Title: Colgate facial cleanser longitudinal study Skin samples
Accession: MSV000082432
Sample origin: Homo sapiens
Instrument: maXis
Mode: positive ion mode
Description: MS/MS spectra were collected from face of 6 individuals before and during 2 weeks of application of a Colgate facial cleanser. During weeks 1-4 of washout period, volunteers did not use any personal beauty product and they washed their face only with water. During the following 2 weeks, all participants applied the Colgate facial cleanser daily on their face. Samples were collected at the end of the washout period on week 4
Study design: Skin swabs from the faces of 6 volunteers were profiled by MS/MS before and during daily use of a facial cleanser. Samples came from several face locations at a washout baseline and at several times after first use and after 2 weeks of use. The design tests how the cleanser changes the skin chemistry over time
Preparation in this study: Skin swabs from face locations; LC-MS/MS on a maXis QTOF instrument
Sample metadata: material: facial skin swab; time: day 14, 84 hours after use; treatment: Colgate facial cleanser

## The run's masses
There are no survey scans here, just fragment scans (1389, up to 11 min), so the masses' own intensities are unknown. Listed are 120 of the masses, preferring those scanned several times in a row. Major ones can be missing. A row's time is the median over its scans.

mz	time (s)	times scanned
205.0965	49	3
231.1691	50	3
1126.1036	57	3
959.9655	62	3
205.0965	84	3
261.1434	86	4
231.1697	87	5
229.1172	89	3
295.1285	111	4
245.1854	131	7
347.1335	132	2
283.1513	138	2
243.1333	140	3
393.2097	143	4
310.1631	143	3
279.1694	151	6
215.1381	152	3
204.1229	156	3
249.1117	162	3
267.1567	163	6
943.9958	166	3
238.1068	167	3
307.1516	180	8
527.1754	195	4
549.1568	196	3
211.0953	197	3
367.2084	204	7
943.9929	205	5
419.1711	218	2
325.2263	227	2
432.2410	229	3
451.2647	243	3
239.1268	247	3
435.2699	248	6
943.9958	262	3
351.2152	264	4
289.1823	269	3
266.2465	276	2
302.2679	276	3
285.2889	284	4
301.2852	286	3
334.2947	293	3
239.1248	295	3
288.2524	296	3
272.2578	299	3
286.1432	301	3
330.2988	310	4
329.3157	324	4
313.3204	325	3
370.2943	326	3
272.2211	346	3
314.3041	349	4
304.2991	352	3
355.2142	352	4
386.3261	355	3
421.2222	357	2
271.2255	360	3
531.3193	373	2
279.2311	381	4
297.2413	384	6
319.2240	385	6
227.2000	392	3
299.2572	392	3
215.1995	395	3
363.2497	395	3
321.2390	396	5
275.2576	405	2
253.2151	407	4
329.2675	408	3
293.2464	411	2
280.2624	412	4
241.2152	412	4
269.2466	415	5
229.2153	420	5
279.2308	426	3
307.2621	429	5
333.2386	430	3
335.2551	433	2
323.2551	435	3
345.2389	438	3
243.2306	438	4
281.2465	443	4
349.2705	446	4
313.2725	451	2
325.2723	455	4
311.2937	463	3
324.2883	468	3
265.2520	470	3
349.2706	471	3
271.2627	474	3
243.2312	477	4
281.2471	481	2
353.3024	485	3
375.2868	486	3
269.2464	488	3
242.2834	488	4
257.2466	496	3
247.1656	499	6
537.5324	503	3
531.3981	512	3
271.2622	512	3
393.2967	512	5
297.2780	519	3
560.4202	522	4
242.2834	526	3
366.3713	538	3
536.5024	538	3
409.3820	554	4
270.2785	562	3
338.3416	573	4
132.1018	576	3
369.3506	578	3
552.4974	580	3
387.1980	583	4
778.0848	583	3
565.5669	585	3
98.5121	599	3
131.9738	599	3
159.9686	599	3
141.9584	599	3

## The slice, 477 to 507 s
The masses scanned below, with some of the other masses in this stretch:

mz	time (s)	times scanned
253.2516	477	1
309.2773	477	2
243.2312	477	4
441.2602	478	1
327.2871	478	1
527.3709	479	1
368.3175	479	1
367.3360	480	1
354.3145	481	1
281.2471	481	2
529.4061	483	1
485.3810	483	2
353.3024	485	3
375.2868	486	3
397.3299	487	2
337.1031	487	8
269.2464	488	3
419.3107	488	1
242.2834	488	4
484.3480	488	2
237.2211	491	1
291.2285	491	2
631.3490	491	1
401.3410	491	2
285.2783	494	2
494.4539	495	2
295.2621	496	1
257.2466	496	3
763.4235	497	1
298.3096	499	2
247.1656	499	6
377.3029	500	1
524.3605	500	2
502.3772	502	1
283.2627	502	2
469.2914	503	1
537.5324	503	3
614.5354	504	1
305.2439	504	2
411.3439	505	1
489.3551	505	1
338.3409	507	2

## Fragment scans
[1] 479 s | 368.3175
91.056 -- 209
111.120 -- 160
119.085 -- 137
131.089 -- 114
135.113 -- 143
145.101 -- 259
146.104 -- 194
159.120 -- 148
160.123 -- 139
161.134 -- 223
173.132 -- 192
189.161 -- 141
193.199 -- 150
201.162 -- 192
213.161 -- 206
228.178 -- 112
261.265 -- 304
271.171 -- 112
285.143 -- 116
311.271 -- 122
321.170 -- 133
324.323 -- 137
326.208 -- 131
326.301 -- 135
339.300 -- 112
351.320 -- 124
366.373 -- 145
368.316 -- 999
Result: Low-mass fragments fit 145.101 C11H13+.

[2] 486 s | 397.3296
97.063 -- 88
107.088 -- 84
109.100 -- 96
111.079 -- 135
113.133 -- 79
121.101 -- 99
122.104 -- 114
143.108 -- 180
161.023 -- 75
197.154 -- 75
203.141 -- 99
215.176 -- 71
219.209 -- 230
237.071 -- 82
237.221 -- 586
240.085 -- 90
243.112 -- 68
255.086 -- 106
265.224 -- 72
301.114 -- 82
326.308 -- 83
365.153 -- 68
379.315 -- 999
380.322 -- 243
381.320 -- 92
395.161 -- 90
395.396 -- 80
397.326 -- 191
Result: Tentative composition C24H45O4+.

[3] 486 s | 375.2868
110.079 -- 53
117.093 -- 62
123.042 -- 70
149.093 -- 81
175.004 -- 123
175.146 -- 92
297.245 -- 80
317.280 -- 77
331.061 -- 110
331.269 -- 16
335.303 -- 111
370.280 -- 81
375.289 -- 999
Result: Tentative composition C24H39O3+. A better scan would help confirm this.

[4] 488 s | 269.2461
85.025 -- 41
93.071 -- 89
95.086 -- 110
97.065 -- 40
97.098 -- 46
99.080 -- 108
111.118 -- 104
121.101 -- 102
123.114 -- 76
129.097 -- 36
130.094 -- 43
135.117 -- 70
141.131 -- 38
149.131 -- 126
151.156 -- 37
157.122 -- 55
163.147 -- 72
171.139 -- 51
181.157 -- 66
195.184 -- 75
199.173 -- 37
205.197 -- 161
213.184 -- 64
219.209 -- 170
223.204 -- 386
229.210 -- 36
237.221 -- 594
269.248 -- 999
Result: Tentatively the lipid FA 16:1 methyl ester (C17H32O2, [M+H]+).
Peak formulas, by exact mass: m/z 93.071 C7H9+ | m/z 95.086 C7H11+ | m/z 97.065 C6H9O+ | m/z 99.080 C6H11O+ | m/z 111.118 C8H15+ | m/z 121.101 C9H13+ | m/z 135.117 C10H15+ | m/z 157.122 C9H17O2+ | m/z 171.139 C10H19O2+ | m/z 181.157 C12H21O+ | m/z 213.184 C13H25O2+ | m/z 219.209 C16H27+ | m/z 223.204 C15H27O+ | m/z 237.221 C16H29O+ | m/z 269.248 C17H33O2+ precursor

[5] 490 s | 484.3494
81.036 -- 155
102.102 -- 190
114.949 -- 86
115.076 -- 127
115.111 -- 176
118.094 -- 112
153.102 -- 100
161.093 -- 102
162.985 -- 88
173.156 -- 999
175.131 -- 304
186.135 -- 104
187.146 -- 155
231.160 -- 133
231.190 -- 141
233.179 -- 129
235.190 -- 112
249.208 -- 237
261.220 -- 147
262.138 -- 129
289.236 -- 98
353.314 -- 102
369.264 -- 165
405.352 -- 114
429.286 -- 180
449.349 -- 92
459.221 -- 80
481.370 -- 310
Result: Tentative composition C23H50NO9+. A better scan would help confirm this.

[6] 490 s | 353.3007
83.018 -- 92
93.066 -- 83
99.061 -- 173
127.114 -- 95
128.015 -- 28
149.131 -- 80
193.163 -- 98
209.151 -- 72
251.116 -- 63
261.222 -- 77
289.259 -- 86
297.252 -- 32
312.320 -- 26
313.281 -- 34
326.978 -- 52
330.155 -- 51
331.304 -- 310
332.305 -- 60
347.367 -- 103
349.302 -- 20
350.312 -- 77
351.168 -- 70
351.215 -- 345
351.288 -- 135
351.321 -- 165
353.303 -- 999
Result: Tentative composition C20H42NaO3+. This ion alone may not settle the call.

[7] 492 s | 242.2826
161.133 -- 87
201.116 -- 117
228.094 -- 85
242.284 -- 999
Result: Tentative composition C16H36N+.

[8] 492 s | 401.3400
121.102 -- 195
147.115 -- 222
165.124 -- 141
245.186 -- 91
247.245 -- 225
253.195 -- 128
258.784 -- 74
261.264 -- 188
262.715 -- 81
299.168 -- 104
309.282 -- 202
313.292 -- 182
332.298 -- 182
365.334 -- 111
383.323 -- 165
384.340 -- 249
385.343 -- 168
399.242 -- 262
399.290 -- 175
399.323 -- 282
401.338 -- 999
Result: Ion C27H45O2+, likely [M+H]+ of C27H44O2; structure open.

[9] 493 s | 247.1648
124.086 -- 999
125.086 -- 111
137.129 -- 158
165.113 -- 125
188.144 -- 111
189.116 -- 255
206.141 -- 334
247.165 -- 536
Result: Tentative composition C12H19N6+.
Peak formulas, by exact mass: m/z 124.086 C6H10N3+ | m/z 165.113 C8H13N4+ | m/z 206.141 C10H16N5+ | m/z 247.165 C12H19N6+ precursor

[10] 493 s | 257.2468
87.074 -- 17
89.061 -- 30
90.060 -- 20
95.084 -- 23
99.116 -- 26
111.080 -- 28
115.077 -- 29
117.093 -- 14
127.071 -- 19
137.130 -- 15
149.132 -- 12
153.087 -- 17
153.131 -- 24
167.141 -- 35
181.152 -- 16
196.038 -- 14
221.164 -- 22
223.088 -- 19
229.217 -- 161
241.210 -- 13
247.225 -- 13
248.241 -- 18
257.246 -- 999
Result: Tentatively Ethyl myristate, CCCCCCCCCCCCCC(=O)OCC or a related isomer (C16H32O2, [M+H]+).

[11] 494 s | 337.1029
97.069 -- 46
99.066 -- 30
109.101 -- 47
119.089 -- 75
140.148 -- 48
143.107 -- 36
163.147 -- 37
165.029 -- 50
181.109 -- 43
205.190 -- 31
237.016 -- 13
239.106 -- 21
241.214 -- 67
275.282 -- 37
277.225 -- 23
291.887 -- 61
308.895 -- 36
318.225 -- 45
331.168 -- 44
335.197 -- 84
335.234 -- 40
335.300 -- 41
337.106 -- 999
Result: Tentative composition C18H18NaO5+. A better scan would help confirm this.

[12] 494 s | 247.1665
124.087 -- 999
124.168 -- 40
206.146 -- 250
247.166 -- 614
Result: Composition C12H19N6+; not identified further. A better scan would help confirm this.
Peak formulas, by exact mass: m/z 124.087 C6H10N3+ | m/z 247.166 C12H19N6+ precursor

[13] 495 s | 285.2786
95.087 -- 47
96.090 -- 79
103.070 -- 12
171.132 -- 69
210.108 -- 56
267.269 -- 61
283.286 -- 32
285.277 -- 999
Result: Tentative composition C18H37O2+.

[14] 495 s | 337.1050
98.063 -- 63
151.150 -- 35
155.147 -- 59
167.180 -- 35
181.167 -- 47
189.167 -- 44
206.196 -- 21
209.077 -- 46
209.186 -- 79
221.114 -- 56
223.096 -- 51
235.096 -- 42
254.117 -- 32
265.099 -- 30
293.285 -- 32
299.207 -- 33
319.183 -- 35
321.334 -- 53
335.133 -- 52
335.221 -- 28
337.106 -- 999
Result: Tentative composition C18H18NaO5+. A better scan would help confirm this.

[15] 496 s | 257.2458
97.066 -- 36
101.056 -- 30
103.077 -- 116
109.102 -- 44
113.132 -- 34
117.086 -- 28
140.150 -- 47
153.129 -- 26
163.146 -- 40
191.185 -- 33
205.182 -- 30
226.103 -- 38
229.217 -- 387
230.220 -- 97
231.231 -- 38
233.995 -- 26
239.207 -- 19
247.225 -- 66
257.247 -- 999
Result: Tentatively Ethyl myristate, CCCCCCCCCCCCCC(=O)OCC or a related isomer (C16H32O2, [M+H]+).
Ranked candidates for C16H32O2 [M+H]+: Ethyl myristate, CCCCCCCCCCCCCC(=O)OCC: 0.11 | Methyl pentadecanoate, CCCCCCCCCCCCCCC(=O)OC: 0.04 | not listed: 0.85
Peak formulas, by exact mass: m/z 97.066 C6H9O+ | m/z 109.102 C8H13+ | m/z 113.132 C8H17+ | m/z 229.217 C14H29O2+ | m/z 231.231 C14H31O2+ | m/z 257.247 C16H33O2+ precursor

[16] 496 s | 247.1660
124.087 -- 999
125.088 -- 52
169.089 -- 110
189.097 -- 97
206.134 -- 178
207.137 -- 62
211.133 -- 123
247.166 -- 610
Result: Composition C12H19N6+; not identified further. A better scan would help confirm this.
Peak formulas, by exact mass: m/z 124.087 C6H10N3+ | m/z 247.166 C12H19N6+ precursor

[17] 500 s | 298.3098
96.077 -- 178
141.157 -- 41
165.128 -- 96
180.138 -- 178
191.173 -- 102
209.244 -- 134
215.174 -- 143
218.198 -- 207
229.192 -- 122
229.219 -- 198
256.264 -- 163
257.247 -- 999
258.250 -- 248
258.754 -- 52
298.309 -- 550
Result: Tentative composition C19H40NO+. Much of the strong signal is not assigned to this ion.

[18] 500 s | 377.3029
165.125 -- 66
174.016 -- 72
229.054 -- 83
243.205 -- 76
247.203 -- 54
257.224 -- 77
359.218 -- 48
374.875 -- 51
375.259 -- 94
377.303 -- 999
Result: Tentative composition C22H42NaO3+. This ion alone may not settle the call.

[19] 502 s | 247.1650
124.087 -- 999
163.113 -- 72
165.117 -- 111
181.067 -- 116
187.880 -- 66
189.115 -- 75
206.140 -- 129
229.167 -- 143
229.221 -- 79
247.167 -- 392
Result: Composition C12H19N6+; not identified further. A better scan would help confirm this.
Peak formulas, by exact mass: m/z 124.087 C6H10N3+ | m/z 206.140 C10H16N5+ | m/z 247.167 C12H19N6+ precursor

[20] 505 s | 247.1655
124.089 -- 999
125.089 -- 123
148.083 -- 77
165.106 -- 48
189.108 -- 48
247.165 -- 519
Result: Composition C12H19N6+; not identified further. A better scan would help confirm this. Much of the strong signal is not assigned to this ion.

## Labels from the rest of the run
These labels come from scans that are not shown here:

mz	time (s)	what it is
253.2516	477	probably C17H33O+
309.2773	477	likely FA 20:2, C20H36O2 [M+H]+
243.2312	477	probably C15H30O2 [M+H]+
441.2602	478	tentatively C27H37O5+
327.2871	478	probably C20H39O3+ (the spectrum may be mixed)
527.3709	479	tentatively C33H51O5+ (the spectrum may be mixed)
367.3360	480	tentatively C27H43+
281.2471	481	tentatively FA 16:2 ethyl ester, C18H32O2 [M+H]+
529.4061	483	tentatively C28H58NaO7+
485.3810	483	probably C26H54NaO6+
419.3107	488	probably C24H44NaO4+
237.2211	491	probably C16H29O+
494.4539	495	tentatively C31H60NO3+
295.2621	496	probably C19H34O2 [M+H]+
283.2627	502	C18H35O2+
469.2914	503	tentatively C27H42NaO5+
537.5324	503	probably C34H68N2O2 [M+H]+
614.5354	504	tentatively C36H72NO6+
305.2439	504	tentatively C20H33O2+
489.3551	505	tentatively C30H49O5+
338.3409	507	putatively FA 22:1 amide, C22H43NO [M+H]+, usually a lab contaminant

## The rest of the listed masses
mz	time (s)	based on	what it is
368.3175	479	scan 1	unknown
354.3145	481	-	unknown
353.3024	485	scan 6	tentatively C20H42NaO3+
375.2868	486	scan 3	tentatively C24H39O3+
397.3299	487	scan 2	tentatively C24H45O4+
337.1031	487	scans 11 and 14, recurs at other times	tentatively C18H18NaO5+ (perhaps background, or a peak's tail)
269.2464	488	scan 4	tentatively FA 16:1 methyl ester, C17H32O2 [M+H]+
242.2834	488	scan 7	tentatively C16H36N+
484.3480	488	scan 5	tentatively C23H50NO9+
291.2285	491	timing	probably [M+Na]+ of the molecule that gives 269.2464 (tentatively FA 16:1 methyl ester)
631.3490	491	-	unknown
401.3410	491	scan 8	probably C27H44O2 [M+H]+
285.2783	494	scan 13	tentatively C18H37O2+
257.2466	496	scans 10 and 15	tentatively Ethyl myristate or an isomer, C16H32O2 [M+H]+
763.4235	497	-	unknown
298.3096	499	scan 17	tentatively C19H40NO+ (the spectrum may be mixed)
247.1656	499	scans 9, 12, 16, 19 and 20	tentatively C12H19N6+
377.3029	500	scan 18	tentatively C22H42NaO3+
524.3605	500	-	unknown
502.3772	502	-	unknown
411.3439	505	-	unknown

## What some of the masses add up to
- At 488 s, 2 masses probably come from one molecule, tentatively FA 16:1 methyl ester (C17H32O2): 269.2464 [M+H]+ and 291.2285 [M+Na]+.